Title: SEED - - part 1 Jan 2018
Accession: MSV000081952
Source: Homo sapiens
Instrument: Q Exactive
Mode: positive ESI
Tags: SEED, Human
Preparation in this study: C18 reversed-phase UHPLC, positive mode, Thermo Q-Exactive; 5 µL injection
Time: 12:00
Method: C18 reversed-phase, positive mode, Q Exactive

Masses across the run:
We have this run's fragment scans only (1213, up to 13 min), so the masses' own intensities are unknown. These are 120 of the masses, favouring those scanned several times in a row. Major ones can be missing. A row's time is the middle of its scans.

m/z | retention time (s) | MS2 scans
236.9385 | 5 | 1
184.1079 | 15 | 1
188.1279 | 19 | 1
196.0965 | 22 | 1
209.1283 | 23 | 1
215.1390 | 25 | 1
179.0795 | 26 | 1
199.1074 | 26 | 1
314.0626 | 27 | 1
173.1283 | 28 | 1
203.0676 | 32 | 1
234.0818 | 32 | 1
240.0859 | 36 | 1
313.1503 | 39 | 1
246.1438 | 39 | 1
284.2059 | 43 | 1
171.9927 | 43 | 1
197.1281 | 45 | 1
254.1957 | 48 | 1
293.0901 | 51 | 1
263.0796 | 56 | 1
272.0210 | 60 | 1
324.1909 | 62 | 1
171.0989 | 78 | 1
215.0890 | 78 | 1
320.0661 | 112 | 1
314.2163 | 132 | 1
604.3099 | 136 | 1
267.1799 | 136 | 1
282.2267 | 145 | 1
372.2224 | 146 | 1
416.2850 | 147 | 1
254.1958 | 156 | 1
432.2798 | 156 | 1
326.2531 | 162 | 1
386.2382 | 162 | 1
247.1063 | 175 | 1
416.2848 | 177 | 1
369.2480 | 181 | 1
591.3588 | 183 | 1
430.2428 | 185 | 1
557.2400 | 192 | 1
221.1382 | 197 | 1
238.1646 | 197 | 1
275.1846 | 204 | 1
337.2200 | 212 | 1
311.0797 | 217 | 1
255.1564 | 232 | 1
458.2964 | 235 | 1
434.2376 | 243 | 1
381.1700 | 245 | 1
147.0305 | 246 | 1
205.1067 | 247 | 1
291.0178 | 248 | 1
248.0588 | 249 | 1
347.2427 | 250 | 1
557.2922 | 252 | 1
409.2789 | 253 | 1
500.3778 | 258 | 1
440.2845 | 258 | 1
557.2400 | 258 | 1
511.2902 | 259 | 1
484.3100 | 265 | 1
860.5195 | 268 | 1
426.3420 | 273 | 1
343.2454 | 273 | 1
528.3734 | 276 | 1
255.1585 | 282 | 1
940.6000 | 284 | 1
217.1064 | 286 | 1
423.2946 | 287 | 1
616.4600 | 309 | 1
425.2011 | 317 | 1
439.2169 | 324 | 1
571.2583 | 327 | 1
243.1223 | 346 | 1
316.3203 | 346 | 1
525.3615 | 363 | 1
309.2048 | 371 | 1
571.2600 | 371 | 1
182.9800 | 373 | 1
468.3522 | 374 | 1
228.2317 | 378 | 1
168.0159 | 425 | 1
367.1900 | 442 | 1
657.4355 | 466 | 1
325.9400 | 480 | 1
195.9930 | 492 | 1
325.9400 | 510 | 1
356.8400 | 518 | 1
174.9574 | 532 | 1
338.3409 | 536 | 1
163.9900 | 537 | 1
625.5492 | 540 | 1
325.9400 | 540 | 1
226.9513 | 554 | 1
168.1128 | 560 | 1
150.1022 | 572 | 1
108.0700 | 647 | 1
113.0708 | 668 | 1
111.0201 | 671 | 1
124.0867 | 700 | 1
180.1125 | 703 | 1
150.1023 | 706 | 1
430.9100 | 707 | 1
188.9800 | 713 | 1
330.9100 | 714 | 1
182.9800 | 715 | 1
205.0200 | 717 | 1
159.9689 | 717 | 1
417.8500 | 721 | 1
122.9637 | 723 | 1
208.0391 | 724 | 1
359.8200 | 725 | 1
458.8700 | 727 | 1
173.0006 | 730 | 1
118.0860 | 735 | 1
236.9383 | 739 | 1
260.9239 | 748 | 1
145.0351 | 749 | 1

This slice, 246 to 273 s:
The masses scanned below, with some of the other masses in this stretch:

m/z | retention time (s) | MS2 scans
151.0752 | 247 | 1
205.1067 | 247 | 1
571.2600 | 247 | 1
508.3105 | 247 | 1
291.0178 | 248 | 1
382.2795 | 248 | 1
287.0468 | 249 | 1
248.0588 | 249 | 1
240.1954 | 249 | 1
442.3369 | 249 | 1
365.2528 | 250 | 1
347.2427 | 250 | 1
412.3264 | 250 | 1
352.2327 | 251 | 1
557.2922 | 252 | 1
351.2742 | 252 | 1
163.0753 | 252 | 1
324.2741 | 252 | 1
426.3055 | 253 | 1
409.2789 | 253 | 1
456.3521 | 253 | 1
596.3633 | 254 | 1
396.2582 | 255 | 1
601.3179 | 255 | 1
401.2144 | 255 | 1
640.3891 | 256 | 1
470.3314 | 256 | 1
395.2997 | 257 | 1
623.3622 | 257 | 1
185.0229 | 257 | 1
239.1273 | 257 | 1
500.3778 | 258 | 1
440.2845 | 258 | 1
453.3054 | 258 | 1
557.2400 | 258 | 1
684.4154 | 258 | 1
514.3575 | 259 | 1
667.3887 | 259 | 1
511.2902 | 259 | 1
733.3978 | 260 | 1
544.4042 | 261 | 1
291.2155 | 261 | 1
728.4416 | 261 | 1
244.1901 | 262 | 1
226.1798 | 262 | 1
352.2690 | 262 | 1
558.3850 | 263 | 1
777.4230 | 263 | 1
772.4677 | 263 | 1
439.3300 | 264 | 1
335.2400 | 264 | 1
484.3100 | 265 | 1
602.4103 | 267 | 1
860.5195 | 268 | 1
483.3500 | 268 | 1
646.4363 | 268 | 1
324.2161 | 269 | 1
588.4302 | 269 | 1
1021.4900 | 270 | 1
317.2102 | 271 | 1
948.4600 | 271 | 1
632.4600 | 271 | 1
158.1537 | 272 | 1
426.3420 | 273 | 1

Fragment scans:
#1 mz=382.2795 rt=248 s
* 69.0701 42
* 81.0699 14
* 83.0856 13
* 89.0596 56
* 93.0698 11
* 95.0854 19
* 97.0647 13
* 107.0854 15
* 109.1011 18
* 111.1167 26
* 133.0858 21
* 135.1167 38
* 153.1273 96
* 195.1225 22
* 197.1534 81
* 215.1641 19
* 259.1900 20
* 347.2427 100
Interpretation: Likely formula C18H36O7 ([M+NH4]+, ion C18H40NO7+). (p = 0.98).
Peaks:
m/z 69.0701 C5H9+
m/z 81.0699 C6H9+
m/z 83.0856 C6H11+
m/z 89.0596 C4H9O2+
m/z 93.0698 C7H9+
m/z 95.0854 C7H11+
m/z 97.0647 C6H9O+
m/z 107.0854 C8H11+
m/z 109.1011 C8H13+
m/z 111.1167 C8H15+
m/z 133.0858 C6H13O3+
m/z 135.1167 C10H15+
m/z 153.1273 C10H17O+
m/z 195.1225 C8H19O5+
m/z 197.1534 C12H21O2+
m/z 347.2427 C18H35O6+ (loss of H2O + NH3)
Possible structures for C18H36O7 [M+NH4]+ (probability):
O=C(CCCCCCCCCO)OCCOCCOCCOCCO, p=28%
not listed, p=72%

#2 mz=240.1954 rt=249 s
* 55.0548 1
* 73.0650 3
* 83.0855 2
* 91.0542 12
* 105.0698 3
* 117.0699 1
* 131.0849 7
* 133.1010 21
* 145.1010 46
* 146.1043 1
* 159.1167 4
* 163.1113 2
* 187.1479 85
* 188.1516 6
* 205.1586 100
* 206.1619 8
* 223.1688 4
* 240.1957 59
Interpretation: The ion is C14H26NO2+. (p = 1.00).
Peaks:
m/z 91.0542 C7H7+
m/z 131.0849 C10H11+
m/z 145.1010 C11H13+
m/z 187.1479 C14H19+ (loss of 2 H2O + NH3)
m/z 205.1586 C14H21O+ (loss of H2O + NH3)
m/z 240.1957 C14H26NO2+ precursor

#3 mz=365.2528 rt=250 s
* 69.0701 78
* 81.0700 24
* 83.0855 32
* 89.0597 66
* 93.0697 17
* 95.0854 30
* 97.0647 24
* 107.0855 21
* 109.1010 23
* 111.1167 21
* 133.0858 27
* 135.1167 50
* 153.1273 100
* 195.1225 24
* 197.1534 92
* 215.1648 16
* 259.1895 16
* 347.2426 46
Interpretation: Elutes with scan 1, and together they fit one molecule, C18H36O7, as [M+NH4]+ there and [M+H]+ here. Tentatively O=C(CCCCCCCCCO)OCCOCCOCCOCCO or a related isomer (C18H36O7, [M+H]+). (p = 0.50).
Peaks:
m/z 69.0701 C5H9+
m/z 81.0700 C6H9+
m/z 83.0855 C6H11+
m/z 89.0597 C4H9O2+
m/z 93.0697 C7H9+
m/z 95.0854 C7H11+
m/z 97.0647 C6H9O+
m/z 107.0855 C8H11+
m/z 109.1010 C8H13+
m/z 111.1167 C8H15+
m/z 133.0858 C6H13O3+
m/z 135.1167 C10H15+
m/z 153.1273 C10H17O+
m/z 195.1225 C8H19O5+
m/z 197.1534 C12H21O2+
m/z 215.1648 C12H23O3+
m/z 259.1895 C14H27O4+
m/z 347.2426 C18H35O6+ (loss of H2O)
Possible structures for C18H36O7 [M+H]+ (probability):
O=C(CCCCCCCCCO)OCCOCCOCCOCCO, p=32%
not listed, p=68%

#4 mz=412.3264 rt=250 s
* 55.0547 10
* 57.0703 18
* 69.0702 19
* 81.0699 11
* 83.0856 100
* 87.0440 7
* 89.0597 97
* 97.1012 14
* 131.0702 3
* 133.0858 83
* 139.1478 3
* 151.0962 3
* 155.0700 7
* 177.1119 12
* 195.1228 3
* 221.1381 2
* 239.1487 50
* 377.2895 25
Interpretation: Likely formula C20H42O7 ([M+NH4]+, ion C20H46NO7+). (p = 0.99).
Peaks:
m/z 55.0547 C4H7+
m/z 57.0703 C4H9+
m/z 69.0702 C5H9+
m/z 81.0699 C6H9+
m/z 83.0856 C6H11+
m/z 87.0440 C4H7O2+
m/z 89.0597 C4H9O2+
m/z 97.1012 C7H13+
m/z 133.0858 C6H13O3+
m/z 155.0700 C8H11O3+
m/z 177.1119 C8H17O4+
m/z 239.1487 C10H23O6+
m/z 377.2895 C20H41O6+ (loss of H2O + NH3)
Possible structures for C20H42O7 [M+NH4]+ (probability):
OCCCCCCCCCCOCCOCCOCCOCCOCCO (in silico), p=9%
CCCCCCCCC(O)COCCOCCOCCOCCOCCO, p=7%
not listed, p=84%

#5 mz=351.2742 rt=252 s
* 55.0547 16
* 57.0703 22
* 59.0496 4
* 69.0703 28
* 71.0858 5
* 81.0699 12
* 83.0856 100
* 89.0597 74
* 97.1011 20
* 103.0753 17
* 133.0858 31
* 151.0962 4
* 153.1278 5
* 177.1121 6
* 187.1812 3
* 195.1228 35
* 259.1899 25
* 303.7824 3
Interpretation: Likely formula C18H38O6 ([M+H]+, ion C18H39O6+). (p = 0.98). Likely class: Organooxygen compounds.
Peaks:
m/z 55.0547 C4H7+
m/z 57.0703 C4H9+
m/z 59.0496 C3H7O+
m/z 69.0703 C5H9+
m/z 71.0858 C5H11+
m/z 81.0699 C6H9+
m/z 83.0856 C6H11+
m/z 89.0597 C4H9O2+
m/z 97.1011 C7H13+
m/z 103.0753 C5H11O2+
m/z 133.0858 C6H13O3+
m/z 153.1278 C10H17O+
m/z 177.1121 C8H17O4+
m/z 195.1228 C8H19O5+
Possible structures for C18H38O6 [M+H]+ (probability):
OCCCCCCCCCCOCCOCCOCCOCCO (in silico), p=16%
1-[2-[2-[2-(2-hydroxyethoxy)ethoxy]ethoxy]ethoxy]decan-2-ol, CCCCCCCCC(O)COCCOCCOCCOCCO, p=3%
not listed, p=81%

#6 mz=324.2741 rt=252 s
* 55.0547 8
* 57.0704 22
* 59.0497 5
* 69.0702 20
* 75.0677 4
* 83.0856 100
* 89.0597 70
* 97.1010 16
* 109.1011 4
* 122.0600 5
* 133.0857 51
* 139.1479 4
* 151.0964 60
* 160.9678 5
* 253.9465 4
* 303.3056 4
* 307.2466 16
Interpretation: Likely formula C16H34O5 ([M+NH4]+, ion C16H38NO5+). (p = 0.98).
Peaks:
m/z 55.0547 C4H7+
m/z 57.0704 C4H9+
m/z 59.0497 C3H7O+
m/z 69.0702 C5H9+
m/z 83.0856 C6H11+
m/z 89.0597 C4H9O2+
m/z 97.1010 C7H13+
m/z 109.1011 C8H13+
m/z 133.0857 C6H13O3+
m/z 139.1479 C10H19+
m/z 151.0964 C6H15O4+
m/z 307.2466 C16H35O5+ (loss of NH3)
Possible structures for C16H34O5 [M+NH4]+ (probability):
10-[2-[2-(2-hydroxyethoxy)ethoxy]ethoxy]decan-1-ol, OCCCCCCCCCCOCCOCCOCCO (in silico), p=15%
1-[2-[2-(2-hydroxyethoxy)ethoxy]ethoxy]decan-2-ol, CCCCCCCCC(O)COCCOCCOCCO, p=5%
not listed, p=80%

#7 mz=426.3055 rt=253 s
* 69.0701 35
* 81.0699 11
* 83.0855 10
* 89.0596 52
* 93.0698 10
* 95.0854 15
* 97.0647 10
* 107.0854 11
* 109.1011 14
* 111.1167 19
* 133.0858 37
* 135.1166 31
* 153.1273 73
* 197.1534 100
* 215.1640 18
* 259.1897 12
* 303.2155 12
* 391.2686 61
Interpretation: Likely formula C20H40O8 ([M+NH4]+, ion C20H44NO8+). (p = 0.97).
Peaks:
m/z 69.0701 C5H9+
m/z 81.0699 C6H9+
m/z 83.0855 C6H11+
m/z 89.0596 C4H9O2+
m/z 93.0698 C7H9+
m/z 95.0854 C7H11+
m/z 97.0647 C6H9O+
m/z 107.0854 C8H11+
m/z 109.1011 C8H13+
m/z 111.1167 C8H15+
m/z 133.0858 C6H13O3+
m/z 135.1166 C10H15+
m/z 153.1273 C10H17O+
m/z 197.1534 C12H21O2+
m/z 215.1640 C12H23O3+
m/z 391.2686 C20H39O7+ (loss of H2O + NH3)
Possible structures for C20H40O8 [M+NH4]+ (probability):
O=C(CCCCCCCCCO)OCCOCCOCCOCCOCCO (in silico), p=11%
not listed, p=89%

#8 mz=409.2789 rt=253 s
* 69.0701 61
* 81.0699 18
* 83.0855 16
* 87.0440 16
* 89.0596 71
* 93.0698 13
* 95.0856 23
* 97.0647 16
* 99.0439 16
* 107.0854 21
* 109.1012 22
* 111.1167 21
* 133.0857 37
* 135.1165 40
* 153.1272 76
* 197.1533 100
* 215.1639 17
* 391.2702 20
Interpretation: Appears at about the same time as scan 7, and together they fit one molecule, C20H40O8, as [M+NH4]+ there and [M+H]+ here. Tentatively CCCCCCCC(=O)OCCOCCOCCOCCOCCOCCO or a related isomer (C20H40O8, [M+H]+). (p = 0.50).
Peaks:
m/z 69.0701 C5H9+
m/z 81.0699 C6H9+
m/z 83.0855 C6H11+
m/z 87.0440 C4H7O2+
m/z 89.0596 C4H9O2+
m/z 93.0698 C7H9+
m/z 95.0856 C7H11+
m/z 97.0647 C6H9O+
m/z 99.0439 C5H7O2+
m/z 107.0854 C8H11+
m/z 109.1012 C8H13+
m/z 111.1167 C8H15+
m/z 133.0857 C6H13O3+
m/z 135.1165 C10H15+
m/z 153.1272 C10H17O+
m/z 197.1533 C12H21O2+
m/z 215.1639 C12H23O3+
m/z 391.2702 C20H39O7+ (loss of H2O)

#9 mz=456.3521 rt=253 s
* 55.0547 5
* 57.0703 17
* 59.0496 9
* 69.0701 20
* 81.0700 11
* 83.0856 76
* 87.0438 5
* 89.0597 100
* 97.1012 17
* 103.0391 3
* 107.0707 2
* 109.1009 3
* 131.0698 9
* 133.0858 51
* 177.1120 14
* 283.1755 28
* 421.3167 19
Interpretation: Likely formula C22H46O8 ([M+NH4]+, ion C22H50NO8+). (p = 1.00). Likely class: Organooxygen compounds.
Peaks:
m/z 55.0547 C4H7+
m/z 57.0703 C4H9+
m/z 59.0496 C3H7O+
m/z 69.0701 C5H9+
m/z 81.0700 C6H9+
m/z 83.0856 C6H11+
m/z 87.0438 C4H7O2+
m/z 89.0597 C4H9O2+
m/z 97.1012 C7H13+
m/z 131.0698 C6H11O3+
m/z 133.0858 C6H13O3+
m/z 177.1120 C8H17O4+
m/z 283.1755 C12H27O7+
m/z 421.3167 C22H45O7+ (loss of H2O + NH3)

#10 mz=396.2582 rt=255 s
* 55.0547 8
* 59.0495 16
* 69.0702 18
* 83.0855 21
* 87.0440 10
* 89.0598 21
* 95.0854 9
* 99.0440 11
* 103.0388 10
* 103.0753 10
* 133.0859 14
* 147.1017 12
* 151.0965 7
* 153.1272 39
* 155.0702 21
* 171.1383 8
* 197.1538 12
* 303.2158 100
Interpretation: Likely formula C18H34O8 ([M+NH4]+, ion C18H38NO8+). (p = 0.96). Likely class: Carboxylic acids and derivatives.
Peaks:
m/z 55.0547 C4H7+
m/z 59.0495 C3H7O+
m/z 69.0702 C5H9+
m/z 83.0855 C6H11+
m/z 87.0440 C4H7O2+
m/z 89.0598 C4H9O2+
m/z 95.0854 C7H11+
m/z 99.0440 C5H7O2+
m/z 103.0388 C4H7O3+
m/z 103.0753 C5H11O2+
m/z 133.0859 C6H13O3+
m/z 147.1017 C7H15O3+
m/z 151.0965 C6H15O4+
m/z 153.1272 C10H17O+
m/z 155.0702 C8H11O3+
m/z 171.1383 C10H19O2+
m/z 197.1538 C12H21O2+
m/z 303.2158 C16H31O5+ (loss of C2H7NO3)

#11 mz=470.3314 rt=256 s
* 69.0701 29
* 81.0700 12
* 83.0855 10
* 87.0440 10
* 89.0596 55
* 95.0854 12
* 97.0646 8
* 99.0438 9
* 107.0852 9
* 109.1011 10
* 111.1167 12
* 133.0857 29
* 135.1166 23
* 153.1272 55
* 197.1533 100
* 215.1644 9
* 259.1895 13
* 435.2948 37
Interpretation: Likely formula C22H44O9 ([M+NH4]+, ion C22H48NO9+). (p = 0.98).
Peaks:
m/z 69.0701 C5H9+
m/z 81.0700 C6H9+
m/z 83.0855 C6H11+
m/z 87.0440 C4H7O2+
m/z 89.0596 C4H9O2+
m/z 95.0854 C7H11+
m/z 97.0646 C6H9O+
m/z 99.0438 C5H7O2+
m/z 107.0852 C8H11+
m/z 109.1011 C8H13+
m/z 111.1167 C8H15+
m/z 133.0857 C6H13O3+
m/z 135.1166 C10H15+
m/z 153.1272 C10H17O+
m/z 197.1533 C12H21O2+
m/z 215.1644 C12H23O3+
m/z 435.2948 C22H43O8+ (loss of H2O + NH3)
Possible structures for C22H44O9 [M+NH4]+ (probability):
O=C(CCCCCCCCCO)OCCOCCOCCOCCOCCOCCO (in silico), p=12%
not listed, p=88%

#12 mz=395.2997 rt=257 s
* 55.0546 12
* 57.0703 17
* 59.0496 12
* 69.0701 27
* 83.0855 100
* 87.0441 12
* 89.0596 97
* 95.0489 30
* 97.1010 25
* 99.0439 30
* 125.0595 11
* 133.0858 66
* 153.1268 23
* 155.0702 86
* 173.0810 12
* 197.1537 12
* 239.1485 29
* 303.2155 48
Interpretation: Likely formula C20H42O7 ([M+H]+, ion C20H43O7+). (p = 0.97).
Peaks:
m/z 55.0546 C4H7+
m/z 57.0703 C4H9+
m/z 59.0496 C3H7O+
m/z 69.0701 C5H9+
m/z 83.0855 C6H11+
m/z 87.0441 C4H7O2+
m/z 89.0596 C4H9O2+
m/z 95.0489 C6H7O+
m/z 97.1010 C7H13+
m/z 99.0439 C5H7O2+
m/z 125.0595 C7H9O2+
m/z 133.0858 C6H13O3+
m/z 153.1268 C10H17O+
m/z 155.0702 C8H11O3+
m/z 173.0810 C8H13O4+
m/z 197.1537 C12H21O2+
m/z 239.1485 C10H23O6+
Possible structures for C20H42O7 [M+H]+ (probability):
OCCCCCCCCCCOCCOCCOCCOCCOCCO (in silico), p=16%
CCCCCCCCC(O)COCCOCCOCCOCCOCCO, p=4%
not listed, p=80%

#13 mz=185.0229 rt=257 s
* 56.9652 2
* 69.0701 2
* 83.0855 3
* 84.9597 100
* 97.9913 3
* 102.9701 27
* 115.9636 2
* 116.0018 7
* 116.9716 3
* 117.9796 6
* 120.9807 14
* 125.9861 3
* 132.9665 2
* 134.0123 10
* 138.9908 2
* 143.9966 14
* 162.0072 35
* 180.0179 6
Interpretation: Probably not a sample metabolite as such: calcium adduct ion, CaC5H9N2O3+. (p = 0.93)

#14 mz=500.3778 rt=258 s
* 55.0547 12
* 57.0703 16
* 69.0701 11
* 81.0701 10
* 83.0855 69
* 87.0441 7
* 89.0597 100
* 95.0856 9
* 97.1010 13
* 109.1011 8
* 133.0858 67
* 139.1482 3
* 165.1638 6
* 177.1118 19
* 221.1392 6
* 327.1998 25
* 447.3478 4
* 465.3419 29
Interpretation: Likely formula C24H50O9 ([M+NH4]+, ion C24H54NO9+). (p = 0.99).
Peaks:
m/z 55.0547 C4H7+
m/z 57.0703 C4H9+
m/z 69.0701 C5H9+
m/z 81.0701 C6H9+
m/z 83.0855 C6H11+
m/z 87.0441 C4H7O2+
m/z 89.0597 C4H9O2+
m/z 95.0856 C7H11+
m/z 97.1010 C7H13+
m/z 109.1011 C8H13+
m/z 133.0858 C6H13O3+
m/z 165.1638 C12H21+
m/z 177.1118 C8H17O4+
m/z 221.1392 C10H21O5+
m/z 465.3419 C24H49O8+ (loss of H2O + NH3)
Possible structures for C24H50O9 [M+NH4]+ (probability):
CCCCCCCCC(O)COCCOCCOCCOCCOCCOCCOCCO, p=23%
OCCCCCCCCCCOCCOCCOCCOCCOCCOCCOCCO (in silico), p=6%
not listed, p=71%

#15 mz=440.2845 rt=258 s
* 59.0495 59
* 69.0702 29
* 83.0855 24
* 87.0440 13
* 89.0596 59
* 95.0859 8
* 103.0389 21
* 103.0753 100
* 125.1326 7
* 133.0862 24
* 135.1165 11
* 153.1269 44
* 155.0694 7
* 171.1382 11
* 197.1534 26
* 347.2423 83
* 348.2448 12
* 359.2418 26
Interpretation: Likely formula C20H38O9 ([M+NH4]+, ion C20H42NO9+). (p = 0.82).
Peaks:
m/z 59.0495 C3H7O+
m/z 69.0702 C5H9+
m/z 83.0855 C6H11+
m/z 87.0440 C4H7O2+
m/z 89.0596 C4H9O2+
m/z 95.0859 C7H11+
m/z 103.0389 C4H7O3+
m/z 103.0753 C5H11O2+
m/z 125.1326 C9H17+
m/z 133.0862 C6H13O3+
m/z 135.1165 C10H15+
m/z 153.1269 C10H17O+
m/z 155.0694 C8H11O3+
m/z 171.1382 C10H19O2+
m/z 197.1534 C12H21O2+
m/z 347.2423 C18H35O6+ (loss of C2H7NO3)
m/z 359.2418 C19H35O6+

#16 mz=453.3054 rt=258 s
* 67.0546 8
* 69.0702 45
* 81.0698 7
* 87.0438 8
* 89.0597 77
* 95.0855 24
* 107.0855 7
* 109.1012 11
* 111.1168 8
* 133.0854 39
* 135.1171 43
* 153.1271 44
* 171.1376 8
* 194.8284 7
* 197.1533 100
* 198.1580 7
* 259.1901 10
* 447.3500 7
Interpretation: Comes out with scan 11, and the two masses fit one molecule, C22H44O9, as [M+NH4]+ there and [M+H]+ here. So this ion is probably C22H45O9+.
Peaks:
m/z 67.0546 C5H7+
m/z 69.0702 C5H9+
m/z 81.0698 C6H9+
m/z 87.0438 C4H7O2+
m/z 89.0597 C4H9O2+
m/z 95.0855 C7H11+
m/z 107.0855 C8H11+
m/z 109.1012 C8H13+
m/z 111.1168 C8H15+
m/z 133.0854 C6H13O3+
m/z 135.1171 C10H15+
m/z 153.1271 C10H17O+
m/z 171.1376 C10H19O2+
m/z 197.1533 C12H21O2+
m/z 259.1901 C14H27O4+

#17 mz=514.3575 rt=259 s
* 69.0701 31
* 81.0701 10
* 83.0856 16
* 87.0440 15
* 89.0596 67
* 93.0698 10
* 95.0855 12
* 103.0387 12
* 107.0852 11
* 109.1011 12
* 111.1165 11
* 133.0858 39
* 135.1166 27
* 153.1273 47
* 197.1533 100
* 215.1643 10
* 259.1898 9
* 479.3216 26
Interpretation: Likely formula C24H48O10 ([M+NH4]+, ion C24H52NO10+). (p = 0.97).
Peaks:
m/z 69.0701 C5H9+
m/z 81.0701 C6H9+
m/z 83.0856 C6H11+
m/z 87.0440 C4H7O2+
m/z 89.0596 C4H9O2+
m/z 93.0698 C7H9+
m/z 95.0855 C7H11+
m/z 103.0387 C4H7O3+
m/z 107.0852 C8H11+
m/z 109.1011 C8H13+
m/z 111.1165 C8H15+
m/z 133.0858 C6H13O3+
m/z 135.1166 C10H15+
m/z 153.1273 C10H17O+
m/z 197.1533 C12H21O2+
m/z 215.1643 C12H23O3+
m/z 259.1898 C14H27O4+
m/z 479.3216 C24H47O9+ (loss of H2O + NH3)
Possible structures for C24H48O10 [M+NH4]+ (probability):
O=C(CCCCCCCCCO)OCCOCCOCCOCCOCCOCCOCCO (in silico), p=12%
not listed, p=88%

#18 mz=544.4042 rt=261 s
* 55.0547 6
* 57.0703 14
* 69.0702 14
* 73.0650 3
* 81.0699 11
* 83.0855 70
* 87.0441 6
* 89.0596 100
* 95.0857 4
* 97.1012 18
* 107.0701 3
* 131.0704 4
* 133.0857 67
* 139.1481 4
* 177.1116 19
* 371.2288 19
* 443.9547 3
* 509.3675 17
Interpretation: Likely formula C26H54O10 ([M+NH4]+, ion C26H58NO10+). (p = 0.99).
Peaks:
m/z 55.0547 C4H7+
m/z 57.0703 C4H9+
m/z 69.0702 C5H9+
m/z 81.0699 C6H9+
m/z 83.0855 C6H11+
m/z 87.0441 C4H7O2+
m/z 89.0596 C4H9O2+
m/z 97.1012 C7H13+
m/z 133.0857 C6H13O3+
m/z 139.1481 C10H19+
m/z 177.1116 C8H17O4+
m/z 509.3675 C26H53O9+ (loss of H2O + NH3)
Possible structures for C26H54O10 [M+NH4]+ (probability):
CCCCCCCCC(O)COCCOCCOCCOCCOCCOCCOCCOCCO, p=34%
OCCCCCCCCCCOCCOCCOCCOCCOCCOCCOCCOCCO (in silico), p=5%
not listed, p=61%

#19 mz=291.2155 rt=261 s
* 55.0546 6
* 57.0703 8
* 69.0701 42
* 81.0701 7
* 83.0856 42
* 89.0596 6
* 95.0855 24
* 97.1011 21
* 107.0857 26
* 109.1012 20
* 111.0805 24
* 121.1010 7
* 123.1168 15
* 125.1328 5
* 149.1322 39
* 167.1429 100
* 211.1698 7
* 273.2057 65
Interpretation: Mass differences fit H2O to 273.2057. Formula candidates: C15H31O5+, score 0.92. Top candidate: [M+H]+ of C15H30O5. If C15H31O5+: fragment formulas: 273.2057 C15H29O4+, 211.1698 C13H23O2+, 149.1322 C11H17+, 125.1328 C9H17+, 123.1168 C9H15+, 121.1010 C9H13+, 111.0805 C7H11O+, 109.1012 C8H13+, 107.0857 C8H11+, 97.1011 C7H13+, 95.0855 C7H11+, 89.0596 C4H9O2+, 83.0856 C6H11+, 81.0701 C6H9+, 69.0701 C5H9+, 57.0703 C4H9+, 55.0546 C4H7+. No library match.

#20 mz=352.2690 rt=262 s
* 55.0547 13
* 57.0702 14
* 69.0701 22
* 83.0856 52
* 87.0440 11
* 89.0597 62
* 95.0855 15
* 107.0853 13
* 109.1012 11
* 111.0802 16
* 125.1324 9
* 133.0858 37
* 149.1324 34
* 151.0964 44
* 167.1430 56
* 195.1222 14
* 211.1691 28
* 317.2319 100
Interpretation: Likely formula C17H34O6 ([M+NH4]+, ion C17H38NO6+). (p = 0.97).
Peaks:
m/z 55.0547 C4H7+
m/z 57.0702 C4H9+
m/z 69.0701 C5H9+
m/z 83.0856 C6H11+
m/z 87.0440 C4H7O2+
m/z 89.0597 C4H9O2+
m/z 95.0855 C7H11+
m/z 107.0853 C8H11+
m/z 109.1012 C8H13+
m/z 111.0802 C7H11O+
m/z 125.1324 C9H17+
m/z 133.0858 C6H13O3+
m/z 149.1324 C11H17+
m/z 151.0964 C6H15O4+
m/z 167.1430 C11H19O+
m/z 195.1222 C8H19O5+
m/z 317.2319 C17H33O5+ (loss of H2O + NH3)
Possible structures for C17H34O6 [M+NH4]+ (probability):
O=C(CCCCCCCCCCO)OCCOCCOCCO (in silico), p=12%
not listed, p=88%

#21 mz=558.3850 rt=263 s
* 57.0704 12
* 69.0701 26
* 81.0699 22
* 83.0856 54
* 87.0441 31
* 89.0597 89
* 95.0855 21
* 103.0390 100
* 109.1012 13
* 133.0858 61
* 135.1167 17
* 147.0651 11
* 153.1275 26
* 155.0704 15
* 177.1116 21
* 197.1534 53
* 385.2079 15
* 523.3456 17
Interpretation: Likely formula C26H52O11 ([M+NH4]+, ion C26H56NO11+). A better scan would help confirm this. (p = 0.92).
Peaks:
m/z 57.0704 C4H9+
m/z 69.0701 C5H9+
m/z 81.0699 C6H9+
m/z 83.0856 C6H11+
m/z 87.0441 C4H7O2+
m/z 89.0597 C4H9O2+
m/z 95.0855 C7H11+
m/z 103.0390 C4H7O3+
m/z 109.1012 C8H13+
m/z 133.0858 C6H13O3+
m/z 135.1167 C10H15+
m/z 147.0651 C6H11O4+
m/z 153.1275 C10H17O+
m/z 155.0704 C8H11O3+
m/z 177.1116 C8H17O4+
m/z 197.1534 C12H21O2+
m/z 385.2079 C16H33O10+
m/z 523.3456 C26H51O10+ (loss of H2O + NH3)
Possible structures for C26H52O11 [M+NH4]+ (probability):
O=C(CCCCCCCCCO)OCCOCCOCCOCCOCCOCCOCCOCCO (in silico), p=13%
not listed, p=87%

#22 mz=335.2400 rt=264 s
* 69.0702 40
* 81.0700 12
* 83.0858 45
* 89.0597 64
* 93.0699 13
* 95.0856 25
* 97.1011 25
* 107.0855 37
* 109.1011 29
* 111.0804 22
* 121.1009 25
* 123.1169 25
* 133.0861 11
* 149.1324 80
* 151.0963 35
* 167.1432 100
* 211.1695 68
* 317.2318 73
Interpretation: By mass alone: 167.1432 C11H19O+, 149.1324 C11H17+, 133.0861 C6H13O3+, 123.1169 C9H15+, 121.1009 C9H13+, 111.0804 C7H11O+, 109.1011 C8H13+, 107.0855 C8H11+, 97.1011 C7H13+, 95.0856 C7H11+, 93.0699 C7H9+, 89.0597 C4H9O2+, 83.0858 C6H11+, 81.0700 C6H9+, 69.0702 C5H9+. Often a marker: 89.0597 (polyethylene glycol unit); isomers are possible. No formula scored well. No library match.

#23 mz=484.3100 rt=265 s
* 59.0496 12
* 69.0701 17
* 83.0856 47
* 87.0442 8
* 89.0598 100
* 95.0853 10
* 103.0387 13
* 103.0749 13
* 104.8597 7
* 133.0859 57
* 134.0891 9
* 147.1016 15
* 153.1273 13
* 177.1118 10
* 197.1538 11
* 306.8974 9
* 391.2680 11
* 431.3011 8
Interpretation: By mass alone: 153.1273 C10H17O+, 147.1016 C7H15O3+, 133.0859 C6H13O3+, 103.0749 C5H11O2+, 103.0387 C4H7O3+, 95.0853 C7H11+, 89.0598 C4H9O2+, 87.0442 C4H7O2+, 83.0856 C6H11+, 69.0701 C5H9+, 59.0496 C3H7O+. Often a marker: 133.0859 (polyethylene glycol unit), 89.0598 (polyethylene glycol unit); isomers are possible. Formula candidates: C22H46NO10+, score 0.47. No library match.

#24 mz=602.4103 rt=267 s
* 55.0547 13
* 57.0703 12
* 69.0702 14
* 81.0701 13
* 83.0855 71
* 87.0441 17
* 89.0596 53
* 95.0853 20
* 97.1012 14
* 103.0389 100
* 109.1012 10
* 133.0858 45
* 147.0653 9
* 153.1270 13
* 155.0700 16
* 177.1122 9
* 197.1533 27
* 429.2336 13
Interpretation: Best ion formula, uncertain: C28H60NO12+. (p = 0.85).
Peaks:
m/z 55.0547 C4H7+
m/z 57.0703 C4H9+
m/z 69.0702 C5H9+
m/z 81.0701 C6H9+
m/z 83.0855 C6H11+
m/z 87.0441 C4H7O2+
m/z 89.0596 C4H9O2+
m/z 95.0853 C7H11+
m/z 97.1012 C7H13+
m/z 103.0389 C4H7O3+
m/z 109.1012 C8H13+
m/z 133.0858 C6H13O3+
m/z 147.0653 C6H11O4+
m/z 153.1270 C10H17O+
m/z 155.0700 C8H11O3+
m/z 177.1122 C8H17O4+
m/z 197.1533 C12H21O2+
m/z 429.2336 C18H37O11+

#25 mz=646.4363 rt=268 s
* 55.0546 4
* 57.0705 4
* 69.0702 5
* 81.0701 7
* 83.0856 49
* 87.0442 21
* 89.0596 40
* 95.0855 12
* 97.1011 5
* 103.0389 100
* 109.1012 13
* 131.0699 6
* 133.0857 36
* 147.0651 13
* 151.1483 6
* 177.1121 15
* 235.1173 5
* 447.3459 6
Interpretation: Likely formula C30H60O13 ([M+NH4]+, ion C30H64NO13+). (p = 0.94).
Peaks:
m/z 55.0546 C4H7+
m/z 57.0705 C4H9+
m/z 69.0702 C5H9+
m/z 81.0701 C6H9+
m/z 83.0856 C6H11+
m/z 87.0442 C4H7O2+
m/z 89.0596 C4H9O2+
m/z 95.0855 C7H11+
m/z 97.1011 C7H13+
m/z 103.0389 C4H7O3+
m/z 109.1012 C8H13+
m/z 131.0699 C6H11O3+
m/z 133.0857 C6H13O3+
m/z 147.0651 C6H11O4+
m/z 151.1483 C11H19+
m/z 177.1121 C8H17O4+
m/z 235.1173 C10H19O6+
Possible structures for C30H60O13 [M+NH4]+ (probability):
CCCCCCCCOCCOCCOCCOCCOCCOCCOCCOCCOCCOCCOCC(=O)O, p=23%
CCCCOCCOCCOCCOCCOCCOCCOCCOCCOCCOCCOCC(=O)OC(C)(C)C, p=22%
not listed, p=55%

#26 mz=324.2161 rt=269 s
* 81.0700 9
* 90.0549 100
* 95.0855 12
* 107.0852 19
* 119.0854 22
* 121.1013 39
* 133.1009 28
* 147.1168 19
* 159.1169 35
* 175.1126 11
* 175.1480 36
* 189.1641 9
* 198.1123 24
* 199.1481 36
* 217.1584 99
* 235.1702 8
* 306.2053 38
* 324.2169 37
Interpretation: The ion is C18H30NO4+. (p = 0.98).
Peaks:
m/z 81.0700 C6H9+
m/z 90.0549 C3H8NO2+
m/z 95.0855 C7H11+
m/z 107.0852 C8H11+
m/z 119.0854 C9H11+
m/z 121.1013 C9H13+
m/z 133.1009 C10H13+
m/z 147.1168 C11H15+
m/z 159.1169 C12H15+
m/z 175.1480 C13H19+
m/z 189.1641 C14H21+
m/z 198.1123 C10H16NO3+
m/z 199.1481 C15H19+
m/z 217.1584 C15H21O+
m/z 306.2053 C18H28NO3+ (loss of H2O)
m/z 324.2169 C18H30NO4+ precursor

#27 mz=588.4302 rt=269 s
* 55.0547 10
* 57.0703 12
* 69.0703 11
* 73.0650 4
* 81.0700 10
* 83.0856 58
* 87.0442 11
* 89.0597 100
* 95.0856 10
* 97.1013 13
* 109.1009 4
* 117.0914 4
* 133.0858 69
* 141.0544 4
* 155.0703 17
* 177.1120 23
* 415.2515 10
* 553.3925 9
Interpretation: Likely formula C28H58O11 ([M+NH4]+, ion C28H62NO11+). (p = 0.93).
Peaks:
m/z 55.0547 C4H7+
m/z 57.0703 C4H9+
m/z 69.0703 C5H9+
m/z 81.0700 C6H9+
m/z 83.0856 C6H11+
m/z 87.0442 C4H7O2+
m/z 89.0597 C4H9O2+
m/z 95.0856 C7H11+
m/z 97.1013 C7H13+
m/z 109.1009 C8H13+
m/z 133.0858 C6H13O3+
m/z 155.0703 C8H11O3+
m/z 177.1120 C8H17O4+
m/z 553.3925 C28H57O10+ (loss of H2O + NH3)
Possible structures for C28H58O11 [M+NH4]+ (probability):
CCCCCCCCC(O)COCCOCCOCCOCCOCCOCCOCCOCCOCCO, p=25%
OCCCCCCCCCCOCCOCCOCCOCCOCCOCCOCCOCCOCCO (in silico), p=9%
not listed, p=66%

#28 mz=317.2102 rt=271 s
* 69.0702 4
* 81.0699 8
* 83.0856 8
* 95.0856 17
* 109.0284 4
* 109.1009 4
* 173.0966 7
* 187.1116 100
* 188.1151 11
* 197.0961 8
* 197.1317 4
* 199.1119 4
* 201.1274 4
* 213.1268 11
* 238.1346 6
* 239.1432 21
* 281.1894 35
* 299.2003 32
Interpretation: The ion is C20H29O3+. (p = 1.00).
Peaks:
m/z 81.0699 C6H9+
m/z 83.0856 C6H11+
m/z 95.0856 C7H11+
m/z 173.0966 C12H13O+
m/z 187.1116 C13H15O+
m/z 201.1274 C14H17O+
m/z 213.1268 C15H17O+
m/z 239.1432 C17H19O+
m/z 281.1894 C20H25O+ (loss of 2 H2O)
m/z 299.2003 C20H27O2+ (loss of H2O)

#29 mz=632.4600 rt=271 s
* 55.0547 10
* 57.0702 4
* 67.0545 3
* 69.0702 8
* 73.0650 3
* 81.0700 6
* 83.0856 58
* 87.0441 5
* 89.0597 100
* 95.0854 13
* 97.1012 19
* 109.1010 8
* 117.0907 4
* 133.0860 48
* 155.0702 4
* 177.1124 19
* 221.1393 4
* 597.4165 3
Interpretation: Likely formula C30H62O12 ([M+NH4]+, ion C30H66NO12+). (p = 0.91).
Peaks:
m/z 55.0547 C4H7+
m/z 57.0702 C4H9+
m/z 69.0702 C5H9+
m/z 81.0700 C6H9+
m/z 83.0856 C6H11+
m/z 87.0441 C4H7O2+
m/z 89.0597 C4H9O2+
m/z 95.0854 C7H11+
m/z 97.1012 C7H13+
m/z 109.1010 C8H13+
m/z 117.0907 C6H13O2+
m/z 133.0860 C6H13O3+
m/z 177.1124 C8H17O4+
Possible structures for C30H62O12 [M+NH4]+ (probability):
OCCCCCCCCCCOCCOCCOCCOCCOCCOCCOCCOCCOCCOCCO (in silico), p=9%
CCCCCCCCC(O)COCCOCCOCCOCCOCCOCCOCCOCCOCCOCCO (in silico), p=5%
not listed, p=86%

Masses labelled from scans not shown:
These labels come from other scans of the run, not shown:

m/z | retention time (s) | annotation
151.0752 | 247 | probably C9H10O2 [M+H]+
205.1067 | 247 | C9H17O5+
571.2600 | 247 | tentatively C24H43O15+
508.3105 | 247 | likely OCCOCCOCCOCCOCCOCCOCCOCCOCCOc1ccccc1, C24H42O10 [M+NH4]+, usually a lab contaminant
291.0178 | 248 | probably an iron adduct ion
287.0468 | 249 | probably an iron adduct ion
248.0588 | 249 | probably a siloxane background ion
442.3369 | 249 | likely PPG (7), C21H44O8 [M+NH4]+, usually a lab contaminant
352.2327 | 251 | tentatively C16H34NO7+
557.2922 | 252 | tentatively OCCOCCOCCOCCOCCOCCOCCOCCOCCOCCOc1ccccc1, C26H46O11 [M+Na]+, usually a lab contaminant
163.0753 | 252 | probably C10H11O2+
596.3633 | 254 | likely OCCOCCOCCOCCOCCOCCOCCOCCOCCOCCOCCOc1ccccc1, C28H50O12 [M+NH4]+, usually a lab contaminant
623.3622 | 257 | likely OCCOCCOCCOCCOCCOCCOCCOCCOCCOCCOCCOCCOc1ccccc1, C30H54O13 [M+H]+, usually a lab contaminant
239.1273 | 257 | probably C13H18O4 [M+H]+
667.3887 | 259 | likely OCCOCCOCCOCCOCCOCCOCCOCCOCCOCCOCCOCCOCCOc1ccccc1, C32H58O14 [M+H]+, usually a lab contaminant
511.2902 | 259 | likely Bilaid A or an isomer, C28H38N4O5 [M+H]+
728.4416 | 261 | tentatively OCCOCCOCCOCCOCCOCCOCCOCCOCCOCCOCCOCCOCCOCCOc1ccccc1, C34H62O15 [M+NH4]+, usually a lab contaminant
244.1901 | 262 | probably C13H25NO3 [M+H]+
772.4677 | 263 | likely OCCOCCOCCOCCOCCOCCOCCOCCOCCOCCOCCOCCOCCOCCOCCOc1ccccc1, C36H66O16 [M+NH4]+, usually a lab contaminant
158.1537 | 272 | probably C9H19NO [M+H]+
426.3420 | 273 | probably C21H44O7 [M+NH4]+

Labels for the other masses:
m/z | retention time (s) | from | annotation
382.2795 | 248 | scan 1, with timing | probably [M+NH4]+ of the molecule that gives 365.2528 (tentatively O=C(CCCCCCCCCO)OCCOCCOCCOCCO or an isomer), usually a lab contaminant
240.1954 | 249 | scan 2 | C14H26NO2+
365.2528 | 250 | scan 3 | tentatively O=C(CCCCCCCCCO)OCCOCCOCCOCCO or an isomer, C18H36O7 [M+H]+, usually a lab contaminant
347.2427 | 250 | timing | probably [M+H-H2O]+ of the molecule that gives 365.2528 (tentatively O=C(CCCCCCCCCO)OCCOCCOCCOCCO or an isomer), usually a lab contaminant
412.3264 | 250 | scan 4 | probably C20H42O7 [M+NH4]+, in a PEG-type series, so probably a contaminant
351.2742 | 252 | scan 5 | probably C18H38O6 [M+H]+
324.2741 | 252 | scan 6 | probably C16H34O5 [M+NH4]+
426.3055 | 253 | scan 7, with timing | probably [M+NH4]+ of the molecule that gives 409.2789 (tentatively CCCCCCCC(=O)OCCOCCOCCOCCOCCOCCO or an isomer), usually a lab contaminant
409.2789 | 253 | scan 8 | tentatively CCCCCCCC(=O)OCCOCCOCCOCCOCCOCCO or an isomer, C20H40O8 [M+H]+, usually a lab contaminant
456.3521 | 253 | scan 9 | probably C22H46O8 [M+NH4]+, in a PEG-type series, so probably a contaminant
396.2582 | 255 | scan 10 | probably C18H34O8 [M+NH4]+
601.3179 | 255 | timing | probably [M+Na]+ of the molecule that gives 596.3633 (likely OCCOCCOCCOCCOCCOCCOCCOCCOCCOCCOCCOc1ccccc1), usually a lab contaminant
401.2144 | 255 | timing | probably [M+Na]+ of the molecule that gives 396.2582 (C18H34O8)
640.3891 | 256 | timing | probably [M+NH4]+ of the molecule that gives 623.3622 (C30H54O13), usually a lab contaminant
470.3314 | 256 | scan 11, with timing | probably [M+NH4]+ of the molecule that gives 453.3054 (C22H44O9), in a PEG-type series, so probably a contaminant
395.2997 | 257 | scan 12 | probably C20H42O7 [M+H]+
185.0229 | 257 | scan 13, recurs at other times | probably a calcium adduct ion (perhaps background, or a peak's tail)
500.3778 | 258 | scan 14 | probably C24H50O9 [M+NH4]+, in a PEG-type series, so probably a contaminant
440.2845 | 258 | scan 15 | probably C20H38O9 [M+NH4]+
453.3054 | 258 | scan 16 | probably C22H44O9 [M+H]+, in a PEG-type series, so probably a contaminant
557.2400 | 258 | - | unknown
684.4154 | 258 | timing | probably [M+NH4]+ of the molecule that gives 667.3887 (C32H58O14), usually a lab contaminant
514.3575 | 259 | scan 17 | probably C24H48O10 [M+NH4]+, in a PEG-type series, so probably a contaminant
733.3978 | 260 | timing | probably [M+Na]+ of the molecule that gives 728.4416 (C34H62O15), usually a lab contaminant
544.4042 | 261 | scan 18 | probably C26H54O10 [M+NH4]+, in a PEG-type series, so probably a contaminant
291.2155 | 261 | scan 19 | unknown
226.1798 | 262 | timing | probably [M+H-H2O]+ of the molecule that gives 244.1901 (C13H25NO3)
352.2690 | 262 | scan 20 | probably C17H34O6 [M+NH4]+
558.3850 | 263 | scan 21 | probably C26H52O11 [M+NH4]+, in a PEG-type series, so probably a contaminant
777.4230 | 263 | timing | probably [M+Na]+ of the molecule that gives 772.4677 (C36H66O16), usually a lab contaminant
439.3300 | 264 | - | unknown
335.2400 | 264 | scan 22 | unknown
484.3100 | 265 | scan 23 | unknown
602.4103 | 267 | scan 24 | tentatively C28H60NO12+, in a PEG-type series, so probably a contaminant
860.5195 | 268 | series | likely a PEG-type polymer or detergent, one of a series with steps of C2H4O
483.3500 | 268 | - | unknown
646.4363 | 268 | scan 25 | probably C30H60O13 [M+NH4]+, in a PEG-type series, so probably a contaminant
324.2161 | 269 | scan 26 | C18H30NO4+
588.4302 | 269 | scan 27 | probably C28H58O11 [M+NH4]+, in a PEG-type series, so probably a contaminant
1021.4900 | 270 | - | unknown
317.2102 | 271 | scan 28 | C20H29O3+
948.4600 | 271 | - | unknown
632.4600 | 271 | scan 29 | probably C30H62O12 [M+NH4]+

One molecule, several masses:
- At 250 s, 3 masses probably come from one molecule, tentatively O=C(CCCCCCCCCO)OCCOCCOCCOCCO or an isomer (C18H36O7), usually a lab contaminant: 365.2528 [M+H]+, 382.2795 [M+NH4]+ and 347.2427 [M+H-H2O]+.
- At 253 s, 2 masses probably come from one molecule, tentatively CCCCCCCC(=O)OCCOCCOCCOCCOCCOCCO or an isomer (C20H40O8), usually a lab contaminant: 409.2789 [M+H]+ and 426.3055 [M+NH4]+.
- At 254 s, 2 masses probably come from one molecule, likely OCCOCCOCCOCCOCCOCCOCCOCCOCCOCCOCCOc1ccccc1 (C28H50O12), usually a lab contaminant: 596.3633 [M+NH4]+ and 601.3179 [M+Na]+.
- At 255 s, 2 masses probably come from one molecule, C18H34O8: 396.2582 [M+NH4]+ and 401.2144 [M+Na]+.
- At 257 s, 2 masses probably come from one molecule, likely OCCOCCOCCOCCOCCOCCOCCOCCOCCOCCOCCOCCOc1ccccc1 (C30H54O13), usually a lab contaminant: 623.3622 [M+H]+ and 640.3891 [M+NH4]+.
- At 258 s, 2 masses probably come from one molecule, C22H44O9, in a PEG-type series, so probably a contaminant: 453.3054 [M+H]+ and 470.3314 [M+NH4]+.
- At 259 s, 2 masses probably come from one molecule, likely OCCOCCOCCOCCOCCOCCOCCOCCOCCOCCOCCOCCOCCOc1ccccc1 (C32H58O14), usually a lab contaminant: 667.3887 [M+H]+ and 684.4154 [M+NH4]+.
- At 261 s, 2 masses probably come from one molecule, tentatively OCCOCCOCCOCCOCCOCCOCCOCCOCCOCCOCCOCCOCCOCCOc1ccccc1 (C34H62O15), usually a lab contaminant: 728.4416 [M+NH4]+ and 733.3978 [M+Na]+.
- At 262 s, 2 masses probably come from one molecule, C13H25NO3: 244.1901 [M+H]+ and 226.1798 [M+H-H2O]+.
- At 263 s, 2 masses probably come from one molecule, likely OCCOCCOCCOCCOCCOCCOCCOCCOCCOCCOCCOCCOCCOCCOCCOc1ccccc1 (C36H66O16), usually a lab contaminant: 772.4677 [M+NH4]+ and 777.4230 [M+Na]+.